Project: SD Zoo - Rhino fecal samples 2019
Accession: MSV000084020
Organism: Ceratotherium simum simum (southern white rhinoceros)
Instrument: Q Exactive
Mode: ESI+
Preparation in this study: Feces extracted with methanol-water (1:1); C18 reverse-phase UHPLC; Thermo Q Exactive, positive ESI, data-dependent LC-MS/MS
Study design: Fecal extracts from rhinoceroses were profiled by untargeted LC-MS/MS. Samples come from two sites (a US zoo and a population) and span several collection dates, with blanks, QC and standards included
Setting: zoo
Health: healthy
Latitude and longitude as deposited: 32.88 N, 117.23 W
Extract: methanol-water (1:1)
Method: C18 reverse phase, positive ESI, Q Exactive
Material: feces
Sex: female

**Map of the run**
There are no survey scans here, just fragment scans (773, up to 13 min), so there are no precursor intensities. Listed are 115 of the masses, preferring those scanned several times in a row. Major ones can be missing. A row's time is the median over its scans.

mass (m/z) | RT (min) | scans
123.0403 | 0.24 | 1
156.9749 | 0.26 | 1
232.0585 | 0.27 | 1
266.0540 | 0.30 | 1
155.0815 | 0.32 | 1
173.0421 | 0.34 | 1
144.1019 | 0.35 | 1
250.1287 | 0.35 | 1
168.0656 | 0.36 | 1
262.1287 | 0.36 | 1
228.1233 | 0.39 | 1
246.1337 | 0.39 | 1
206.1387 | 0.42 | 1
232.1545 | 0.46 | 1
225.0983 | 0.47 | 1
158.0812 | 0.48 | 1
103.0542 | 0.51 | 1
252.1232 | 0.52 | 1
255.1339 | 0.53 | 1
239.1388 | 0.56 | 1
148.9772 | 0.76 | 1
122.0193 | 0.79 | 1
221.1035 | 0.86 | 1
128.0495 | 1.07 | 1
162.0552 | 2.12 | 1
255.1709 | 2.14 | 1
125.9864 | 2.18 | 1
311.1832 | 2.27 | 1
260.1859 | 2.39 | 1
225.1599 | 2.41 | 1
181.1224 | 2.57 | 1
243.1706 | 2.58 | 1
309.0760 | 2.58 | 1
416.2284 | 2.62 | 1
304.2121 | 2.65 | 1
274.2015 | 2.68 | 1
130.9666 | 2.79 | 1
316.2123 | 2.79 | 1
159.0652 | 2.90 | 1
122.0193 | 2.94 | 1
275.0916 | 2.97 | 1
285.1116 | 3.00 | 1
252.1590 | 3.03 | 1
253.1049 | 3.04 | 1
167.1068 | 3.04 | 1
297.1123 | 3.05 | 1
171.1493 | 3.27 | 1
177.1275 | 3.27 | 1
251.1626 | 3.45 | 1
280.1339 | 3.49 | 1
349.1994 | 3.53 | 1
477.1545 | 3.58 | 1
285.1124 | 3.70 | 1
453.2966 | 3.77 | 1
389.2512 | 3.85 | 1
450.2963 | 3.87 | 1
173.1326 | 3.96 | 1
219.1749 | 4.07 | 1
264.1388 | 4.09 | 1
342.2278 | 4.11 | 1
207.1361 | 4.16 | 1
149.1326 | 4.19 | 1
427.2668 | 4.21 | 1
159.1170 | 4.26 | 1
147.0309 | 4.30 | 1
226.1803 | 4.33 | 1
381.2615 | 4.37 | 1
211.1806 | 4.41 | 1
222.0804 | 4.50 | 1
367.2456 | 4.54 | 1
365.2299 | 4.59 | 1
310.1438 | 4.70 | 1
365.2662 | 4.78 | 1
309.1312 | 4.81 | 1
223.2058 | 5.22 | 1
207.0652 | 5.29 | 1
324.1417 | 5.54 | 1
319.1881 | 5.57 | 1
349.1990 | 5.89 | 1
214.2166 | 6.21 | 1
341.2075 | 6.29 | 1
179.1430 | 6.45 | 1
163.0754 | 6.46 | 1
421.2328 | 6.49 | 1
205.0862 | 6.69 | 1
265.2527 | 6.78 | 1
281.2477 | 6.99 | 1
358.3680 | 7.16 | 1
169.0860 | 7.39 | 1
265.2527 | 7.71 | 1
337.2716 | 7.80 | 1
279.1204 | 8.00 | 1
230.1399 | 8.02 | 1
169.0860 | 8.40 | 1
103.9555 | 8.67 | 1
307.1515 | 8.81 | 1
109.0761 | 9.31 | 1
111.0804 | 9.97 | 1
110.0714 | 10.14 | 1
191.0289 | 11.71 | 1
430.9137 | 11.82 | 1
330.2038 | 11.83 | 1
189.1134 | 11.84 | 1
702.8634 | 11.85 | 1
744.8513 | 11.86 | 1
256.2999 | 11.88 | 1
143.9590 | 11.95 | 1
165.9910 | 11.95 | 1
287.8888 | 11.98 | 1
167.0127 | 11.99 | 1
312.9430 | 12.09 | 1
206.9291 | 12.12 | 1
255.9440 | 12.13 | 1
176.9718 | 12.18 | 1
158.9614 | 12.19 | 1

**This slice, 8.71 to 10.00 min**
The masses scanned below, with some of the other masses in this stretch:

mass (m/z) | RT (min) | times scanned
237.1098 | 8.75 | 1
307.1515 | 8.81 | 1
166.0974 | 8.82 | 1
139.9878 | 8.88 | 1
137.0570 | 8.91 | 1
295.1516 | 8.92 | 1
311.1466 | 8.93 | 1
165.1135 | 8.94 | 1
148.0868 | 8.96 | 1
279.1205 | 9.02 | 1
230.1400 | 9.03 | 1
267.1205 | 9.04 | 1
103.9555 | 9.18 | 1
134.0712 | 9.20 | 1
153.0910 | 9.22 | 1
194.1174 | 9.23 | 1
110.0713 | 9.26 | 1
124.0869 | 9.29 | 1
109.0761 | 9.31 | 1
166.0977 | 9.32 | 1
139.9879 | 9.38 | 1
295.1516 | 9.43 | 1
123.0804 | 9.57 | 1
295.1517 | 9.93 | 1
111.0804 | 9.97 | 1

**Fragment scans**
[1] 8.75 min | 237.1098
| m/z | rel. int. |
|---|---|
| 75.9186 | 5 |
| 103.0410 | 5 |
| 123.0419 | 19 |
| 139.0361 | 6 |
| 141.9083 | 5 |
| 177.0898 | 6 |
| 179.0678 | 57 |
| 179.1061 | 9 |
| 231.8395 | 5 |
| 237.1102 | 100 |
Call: Ion formula C11H18NaO4+; adduct and structure open.
Peaks: m/z 123.0419 C5H8NaO2+; m/z 139.0361 C5H8NaO3+ loss of C6H10O; m/z 177.0898 C9H14NaO2+ loss of C2H4O2; m/z 179.0678 C8H12NaO3+ loss of C3H6O; m/z 179.1061 C11H15O2+; m/z 237.1102 precursor

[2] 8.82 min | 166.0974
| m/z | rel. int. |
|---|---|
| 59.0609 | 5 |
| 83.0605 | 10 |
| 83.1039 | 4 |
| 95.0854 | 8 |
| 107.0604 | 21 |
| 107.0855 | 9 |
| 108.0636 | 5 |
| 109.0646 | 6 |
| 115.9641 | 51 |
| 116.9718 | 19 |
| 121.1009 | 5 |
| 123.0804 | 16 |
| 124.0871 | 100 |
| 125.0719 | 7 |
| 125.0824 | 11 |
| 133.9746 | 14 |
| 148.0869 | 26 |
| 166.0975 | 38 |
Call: C8H12N3O+; most likely C8H11N3O as [M+H]+. No structure assigned.
Peaks: m/z 59.0609 C2H7N2+; m/z 83.0605 C4H7N2+ loss of C4H5NO; m/z 95.0854 C7H11+ loss of CHN3O; m/z 107.0604 C6H7N2+ loss of C2H5NO; m/z 124.0871 C6H10N3+ loss of C2H2O; m/z 125.0719 C6H9N2O+ loss of C2H3N; m/z 148.0869 C8H10N3+ loss of H2O; m/z 166.0975 precursor

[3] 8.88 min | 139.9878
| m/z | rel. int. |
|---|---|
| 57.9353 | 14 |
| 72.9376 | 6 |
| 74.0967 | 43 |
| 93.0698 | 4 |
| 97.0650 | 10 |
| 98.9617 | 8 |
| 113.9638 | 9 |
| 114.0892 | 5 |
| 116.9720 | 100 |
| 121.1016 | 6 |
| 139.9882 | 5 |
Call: Reads as inorganic or metal-containing ion.

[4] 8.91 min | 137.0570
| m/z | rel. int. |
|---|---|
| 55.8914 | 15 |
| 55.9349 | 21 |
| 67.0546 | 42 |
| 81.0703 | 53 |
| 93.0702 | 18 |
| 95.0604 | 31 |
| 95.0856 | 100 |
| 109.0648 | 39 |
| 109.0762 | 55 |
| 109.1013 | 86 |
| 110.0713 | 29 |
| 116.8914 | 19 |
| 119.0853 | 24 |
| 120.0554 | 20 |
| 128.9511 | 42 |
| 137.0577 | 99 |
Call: Ion formula probably C6H10NaO2+. Possibly formed in the source.

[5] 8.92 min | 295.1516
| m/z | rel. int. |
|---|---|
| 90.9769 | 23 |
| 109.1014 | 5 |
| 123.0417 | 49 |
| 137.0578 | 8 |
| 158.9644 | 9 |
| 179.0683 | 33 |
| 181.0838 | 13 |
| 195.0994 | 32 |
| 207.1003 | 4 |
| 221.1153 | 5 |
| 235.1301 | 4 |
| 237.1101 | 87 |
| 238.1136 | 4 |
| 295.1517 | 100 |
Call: C14H24NaO5+; most likely C14H24O5 as [M+Na]+. No structure assigned.
Peaks: m/z 109.1014 C8H13+; m/z 123.0417 C5H8NaO2+; m/z 137.0578 C6H10NaO2+; m/z 179.0683 C8H12NaO3+; m/z 181.0838 C8H14NaO3+; m/z 195.0994 C9H16NaO3+; m/z 207.1003 C10H16NaO3+ loss of C4H8O2; m/z 221.1153 C11H18NaO3+ loss of C3H6O2; m/z 235.1301 C12H20NaO3+ loss of C2H4O2; m/z 237.1101 C11H18NaO4+ loss of C3H6O; m/z 295.1517 precursor
Ranked candidates for C14H24O5 [M+Na]+: CC(CC1COC(C)(C)O1)C1OC(C)(C)OC1C=O (10%); CC=CC1OC(C)(C)OC1C(O)C1COC(C)(C)O1 (5%); other (85%)

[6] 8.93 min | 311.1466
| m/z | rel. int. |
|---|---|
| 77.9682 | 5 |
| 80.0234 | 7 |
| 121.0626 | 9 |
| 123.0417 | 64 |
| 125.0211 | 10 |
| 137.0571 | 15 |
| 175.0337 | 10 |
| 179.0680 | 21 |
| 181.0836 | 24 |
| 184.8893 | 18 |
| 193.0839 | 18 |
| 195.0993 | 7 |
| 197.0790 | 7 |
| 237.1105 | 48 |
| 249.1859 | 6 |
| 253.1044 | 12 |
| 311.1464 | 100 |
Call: C14H24NaO6+; most likely C14H24O6 as [M+Na]+. No structure assigned.
Peaks: m/z 121.0626 C6H10NaO+; m/z 123.0417 C5H8NaO2+; m/z 125.0211 C4H6NaO3+; m/z 137.0571 C6H10NaO2+; m/z 179.0680 C8H12NaO3+; m/z 181.0836 C8H14NaO3+; m/z 193.0839 C9H14NaO3+; m/z 195.0993 C9H16NaO3+; m/z 197.0790 C8H14NaO4+; m/z 237.1105 C11H18NaO4+ loss of C3H6O2; m/z 253.1044 C11H18NaO5+ loss of C3H6O; m/z 311.1464 precursor

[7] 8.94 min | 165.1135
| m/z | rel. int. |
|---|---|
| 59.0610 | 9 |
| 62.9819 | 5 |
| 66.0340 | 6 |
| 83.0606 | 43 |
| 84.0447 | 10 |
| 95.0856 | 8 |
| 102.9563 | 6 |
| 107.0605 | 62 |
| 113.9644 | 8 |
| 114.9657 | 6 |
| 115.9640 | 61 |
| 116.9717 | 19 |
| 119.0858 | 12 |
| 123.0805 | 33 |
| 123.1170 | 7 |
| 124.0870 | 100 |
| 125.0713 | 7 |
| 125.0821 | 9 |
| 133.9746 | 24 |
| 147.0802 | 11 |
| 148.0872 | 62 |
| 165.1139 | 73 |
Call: Ion formula probably C8H13N4+.
Peaks: m/z 59.0610 C2H7N2+; m/z 66.0340 C4H4N+ loss of C4H9N3; m/z 83.0606 C4H7N2+ loss of C4H6N2; m/z 107.0605 C6H7N2+ loss of C2H6N2; m/z 124.0870 C6H10N3+ loss of C2H3N; m/z 125.0821 C5H9N4+ loss of C3H4; m/z 147.0802 C8H9N3+•; m/z 148.0872 C8H10N3+ loss of NH3; m/z 165.1139 precursor

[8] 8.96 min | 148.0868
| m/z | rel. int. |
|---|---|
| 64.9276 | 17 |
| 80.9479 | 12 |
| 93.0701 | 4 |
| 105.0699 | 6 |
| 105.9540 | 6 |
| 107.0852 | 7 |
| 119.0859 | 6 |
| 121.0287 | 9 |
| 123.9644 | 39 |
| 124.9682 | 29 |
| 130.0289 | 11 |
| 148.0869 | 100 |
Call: Ion formula probably C8H10N3+. This scan alone may not settle the call. Much of the strong signal is not assigned to this ion.

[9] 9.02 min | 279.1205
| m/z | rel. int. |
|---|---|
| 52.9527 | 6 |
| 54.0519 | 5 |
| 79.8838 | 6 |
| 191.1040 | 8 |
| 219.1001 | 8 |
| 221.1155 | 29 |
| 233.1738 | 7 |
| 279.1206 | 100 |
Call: Ion formula probably C13H20NaO5+.
Peaks: m/z 191.1040 C10H16NaO2+ loss of C3H4O3; m/z 219.1001 C11H16NaO3+ loss of C2H4O2; m/z 221.1155 C11H18NaO3+ loss of C2H2O2; m/z 279.1206 precursor

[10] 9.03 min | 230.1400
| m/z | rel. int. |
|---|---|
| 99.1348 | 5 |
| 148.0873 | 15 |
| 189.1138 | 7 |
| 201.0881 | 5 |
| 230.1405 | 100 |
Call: Ion formula probably C12H16N5+.
Peaks: m/z 148.0873 C8H10N3+ loss of C4H6N2; m/z 189.1138 C10H13N4+ loss of C2H3N; m/z 230.1405 precursor

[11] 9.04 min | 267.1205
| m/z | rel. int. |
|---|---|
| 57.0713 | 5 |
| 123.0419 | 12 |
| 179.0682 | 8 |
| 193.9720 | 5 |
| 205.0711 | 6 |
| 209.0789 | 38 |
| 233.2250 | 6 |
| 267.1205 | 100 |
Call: Ion formula C12H20NaO5+; adduct and structure open.
Peaks: m/z 123.0419 C5H8NaO2+; m/z 179.0682 C8H12NaO3+ loss of C4H8O2; m/z 209.0789 C9H14NaO4+ loss of C3H6O; m/z 267.1205 precursor

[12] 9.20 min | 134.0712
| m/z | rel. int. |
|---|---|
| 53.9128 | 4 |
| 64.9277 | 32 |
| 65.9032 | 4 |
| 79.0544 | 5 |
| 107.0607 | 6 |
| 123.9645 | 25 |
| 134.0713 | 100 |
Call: Ion formula C7H8N3+; adduct and structure open.

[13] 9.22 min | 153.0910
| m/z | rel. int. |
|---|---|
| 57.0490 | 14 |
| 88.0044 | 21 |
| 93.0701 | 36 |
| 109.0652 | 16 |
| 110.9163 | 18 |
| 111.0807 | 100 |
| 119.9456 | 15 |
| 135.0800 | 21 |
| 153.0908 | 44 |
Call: Ion formula C9H13O2+; adduct and structure open.
Peaks: m/z 93.0701 C7H9+ loss of C2H4O2; m/z 109.0652 C7H9O+ loss of C2H4O; m/z 111.0807 C7H11O+ loss of C2H2O; m/z 135.0800 C9H11O+ loss of H2O; m/z 153.0908 precursor
Ranked candidates for C9H12O2 [M+H]+: CC1C(=O)C(C)C2C=CC1O2 (11%); 2,2-dimethyl-8-oxabicyclo[3.2.1]oct-6-en-3-one, CC1(C)C(=O)CC2C=CC1O2 (4%); other (85%)

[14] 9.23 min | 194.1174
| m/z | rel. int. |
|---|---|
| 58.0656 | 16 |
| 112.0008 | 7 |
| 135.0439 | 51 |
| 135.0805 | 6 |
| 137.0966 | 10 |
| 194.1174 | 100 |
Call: C11H16NO2+; most likely C11H15NO2 as [M+H]+. No structure assigned.
Peaks: m/z 58.0656 C3H8N+; m/z 135.0439 C8H7O2+ loss of C3H9N; m/z 135.0805 C9H11O+ loss of C2H5NO; m/z 137.0966 C9H13O+ loss of C2H3NO; m/z 194.1174 precursor

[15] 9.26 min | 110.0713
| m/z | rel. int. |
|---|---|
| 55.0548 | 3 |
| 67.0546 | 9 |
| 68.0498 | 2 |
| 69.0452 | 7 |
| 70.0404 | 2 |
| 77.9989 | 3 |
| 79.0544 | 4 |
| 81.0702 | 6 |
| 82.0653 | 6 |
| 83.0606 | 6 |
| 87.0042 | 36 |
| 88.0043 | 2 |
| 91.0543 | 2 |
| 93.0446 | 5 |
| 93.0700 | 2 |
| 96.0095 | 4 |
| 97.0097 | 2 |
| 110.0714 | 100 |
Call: C5H8N3+; most likely C5H7N3 as [M+H]+. No structure assigned.

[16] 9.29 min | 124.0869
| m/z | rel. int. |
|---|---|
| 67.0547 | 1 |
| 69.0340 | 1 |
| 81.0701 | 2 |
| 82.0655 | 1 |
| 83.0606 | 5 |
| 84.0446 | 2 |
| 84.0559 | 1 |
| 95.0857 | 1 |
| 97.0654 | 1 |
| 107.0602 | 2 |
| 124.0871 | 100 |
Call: Ion formula C6H10N3+; adduct and structure open. Class: Diazines.
Peaks: m/z 67.0547 C5H7+ loss of CH3N3; m/z 82.0655 C5H8N+ loss of CH2N2; m/z 83.0606 C4H7N2+ loss of C2H3N; m/z 84.0559 C3H6N3+ loss of C3H4; m/z 107.0602 C6H7N2+ loss of NH3; m/z 124.0871 precursor

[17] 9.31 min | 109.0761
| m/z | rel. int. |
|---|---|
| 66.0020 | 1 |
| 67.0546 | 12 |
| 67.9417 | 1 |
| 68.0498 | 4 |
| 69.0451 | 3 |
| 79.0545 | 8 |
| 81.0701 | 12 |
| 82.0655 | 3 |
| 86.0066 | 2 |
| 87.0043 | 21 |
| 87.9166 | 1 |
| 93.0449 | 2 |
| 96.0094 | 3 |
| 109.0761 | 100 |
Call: C6H9N2+; most likely C6H8N2 as [M+H]+. No structure assigned.

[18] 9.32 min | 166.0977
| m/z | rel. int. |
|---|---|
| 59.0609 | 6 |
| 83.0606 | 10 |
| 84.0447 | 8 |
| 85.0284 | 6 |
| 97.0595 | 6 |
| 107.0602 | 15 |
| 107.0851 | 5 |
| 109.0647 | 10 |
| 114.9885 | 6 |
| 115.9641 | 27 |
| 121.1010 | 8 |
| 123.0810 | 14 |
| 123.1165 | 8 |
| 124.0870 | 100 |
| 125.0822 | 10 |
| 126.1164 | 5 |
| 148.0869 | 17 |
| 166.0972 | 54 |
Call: C8H12N3O+; most likely C8H11N3O as [M+H]+. No structure assigned.
Peaks: m/z 59.0609 C2H7N2+; m/z 83.0606 C4H7N2+ loss of C4H5NO; m/z 84.0447 C4H6NO+ loss of C4H6N2; m/z 107.0602 C6H7N2+ loss of C2H5NO; m/z 109.0647 C7H9O+ loss of CH3N3; m/z 124.0870 C6H10N3+ loss of C2H2O; m/z 148.0869 C8H10N3+ loss of H2O; m/z 166.0972 precursor

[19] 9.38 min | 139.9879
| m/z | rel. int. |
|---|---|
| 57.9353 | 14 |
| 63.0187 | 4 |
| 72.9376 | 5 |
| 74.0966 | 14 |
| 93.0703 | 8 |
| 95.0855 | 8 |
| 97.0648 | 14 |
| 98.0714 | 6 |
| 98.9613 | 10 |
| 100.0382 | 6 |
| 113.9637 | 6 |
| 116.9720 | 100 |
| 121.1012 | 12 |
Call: Reads as inorganic or metal-containing ion.

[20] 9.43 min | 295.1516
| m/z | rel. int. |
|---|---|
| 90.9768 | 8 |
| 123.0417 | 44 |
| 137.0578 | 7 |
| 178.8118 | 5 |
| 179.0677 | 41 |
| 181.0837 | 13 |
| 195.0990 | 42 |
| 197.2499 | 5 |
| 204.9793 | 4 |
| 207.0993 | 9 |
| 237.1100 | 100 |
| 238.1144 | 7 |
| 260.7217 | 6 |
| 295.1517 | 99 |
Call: C14H24NaO5+; most likely C14H24O5 as [M+Na]+. No structure assigned.
Peaks: m/z 123.0417 C5H8NaO2+; m/z 137.0578 C6H10NaO2+; m/z 179.0677 C8H12NaO3+; m/z 181.0837 C8H14NaO3+; m/z 195.0990 C9H16NaO3+; m/z 207.0993 C10H16NaO3+ loss of C4H8O2; m/z 237.1100 C11H18NaO4+ loss of C3H6O; m/z 295.1517 precursor
Ranked candidates for C14H24O5 [M+Na]+: CC(CC1COC(C)(C)O1)C1OC(C)(C)OC1C=O (10%); CC=CC1OC(C)(C)OC1C(O)C1COC(C)(C)O1 (5%); other (85%)

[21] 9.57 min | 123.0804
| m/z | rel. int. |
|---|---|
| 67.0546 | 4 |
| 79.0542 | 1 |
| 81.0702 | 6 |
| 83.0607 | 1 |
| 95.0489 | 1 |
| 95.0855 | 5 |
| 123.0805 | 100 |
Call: C8H11O+; most likely C8H10O as [M+H]+. No structure assigned. Class: Phenols.
Peaks: m/z 67.0546 C5H7+ loss of C3H4O; m/z 79.0542 C6H7+ loss of C2H4O; m/z 81.0702 C6H9+ loss of C2H2O; m/z 95.0489 C6H7O+ loss of C2H4; m/z 95.0855 C7H11+ loss of CO; m/z 123.0805 precursor
Ranked candidates for C8H10O [M+H]+: 3,4-Xylenol, Cc1ccc(O)cc1C (8%); 2,6-Xylenol, Cc1cccc(C)c1O (6%); 4-Ethylphenol, CCc1ccc(O)cc1 (5%); 2,4-dimethylphenol, Cc1ccc(O)c(C)c1 (4%); 2,3-dimethylphenol, Cc1cccc(O)c1C (4%); other (73%)

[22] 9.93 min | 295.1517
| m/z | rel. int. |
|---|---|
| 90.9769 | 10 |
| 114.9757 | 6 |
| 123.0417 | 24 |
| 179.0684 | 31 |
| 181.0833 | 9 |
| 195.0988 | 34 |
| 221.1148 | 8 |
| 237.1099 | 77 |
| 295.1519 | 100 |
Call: C14H24NaO5+; most likely C14H24O5 as [M+Na]+. No structure assigned.
Peaks: m/z 123.0417 C5H8NaO2+; m/z 179.0684 C8H12NaO3+; m/z 181.0833 C8H14NaO3+; m/z 195.0988 C9H16NaO3+; m/z 221.1148 C11H18NaO3+ loss of C3H6O2; m/z 237.1099 C11H18NaO4+ loss of C3H6O; m/z 295.1519 precursor
Ranked candidates for C14H24O5 [M+Na]+: CC(CC1COC(C)(C)O1)C1OC(C)(C)OC1C=O (10%); CC=CC1OC(C)(C)OC1C(O)C1COC(C)(C)O1 (5%); other (85%)

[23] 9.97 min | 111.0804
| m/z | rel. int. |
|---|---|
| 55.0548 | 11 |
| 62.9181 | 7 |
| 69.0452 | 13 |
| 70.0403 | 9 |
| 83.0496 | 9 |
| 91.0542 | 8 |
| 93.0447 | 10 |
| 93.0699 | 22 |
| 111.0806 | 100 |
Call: Ion formula C7H11O+; adduct and structure open.

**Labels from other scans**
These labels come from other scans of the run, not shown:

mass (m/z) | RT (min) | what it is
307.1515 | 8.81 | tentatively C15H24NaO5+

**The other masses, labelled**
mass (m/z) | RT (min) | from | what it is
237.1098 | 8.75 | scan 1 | C11H18NaO4+
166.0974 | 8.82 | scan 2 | probably C8H11N3O [M+H]+
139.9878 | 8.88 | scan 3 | probably an inorganic or metal-containing ion
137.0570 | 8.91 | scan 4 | tentatively C6H10NaO2+
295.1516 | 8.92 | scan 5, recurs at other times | probably C14H24O5 [M+Na]+ (perhaps background, or a peak's tail)
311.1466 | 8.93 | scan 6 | probably C14H24O6 [M+Na]+
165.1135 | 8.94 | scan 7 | tentatively C8H13N4+
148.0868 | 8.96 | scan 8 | tentatively C8H10N3+ (the spectrum may be mixed)
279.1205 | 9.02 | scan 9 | tentatively C13H20NaO5+
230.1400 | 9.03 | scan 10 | tentatively C12H16N5+
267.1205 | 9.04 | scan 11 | C12H20NaO5+
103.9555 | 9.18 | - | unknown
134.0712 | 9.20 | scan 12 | probably C7H8N3+
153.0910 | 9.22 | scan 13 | C9H13O2+
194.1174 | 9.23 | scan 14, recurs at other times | probably C11H15NO2 [M+H]+ (perhaps background, or a peak's tail)
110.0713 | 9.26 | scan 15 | probably C5H7N3 [M+H]+
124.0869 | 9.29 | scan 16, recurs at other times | C6H10N3+ (perhaps background, or a peak's tail)
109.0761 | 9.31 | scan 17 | probably C6H8N2 [M+H]+
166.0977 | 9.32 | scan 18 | probably C8H11N3O [M+H]+
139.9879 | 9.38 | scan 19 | probably an inorganic or metal-containing ion
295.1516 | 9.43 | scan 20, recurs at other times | probably C14H24O5 [M+Na]+ (perhaps background, or a peak's tail)
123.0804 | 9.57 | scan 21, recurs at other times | probably C8H10O [M+H]+ (perhaps background, or a peak's tail)
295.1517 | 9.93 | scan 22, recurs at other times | probably C14H24O5 [M+Na]+ (perhaps background, or a peak's tail)
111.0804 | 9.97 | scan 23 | probably C7H11O+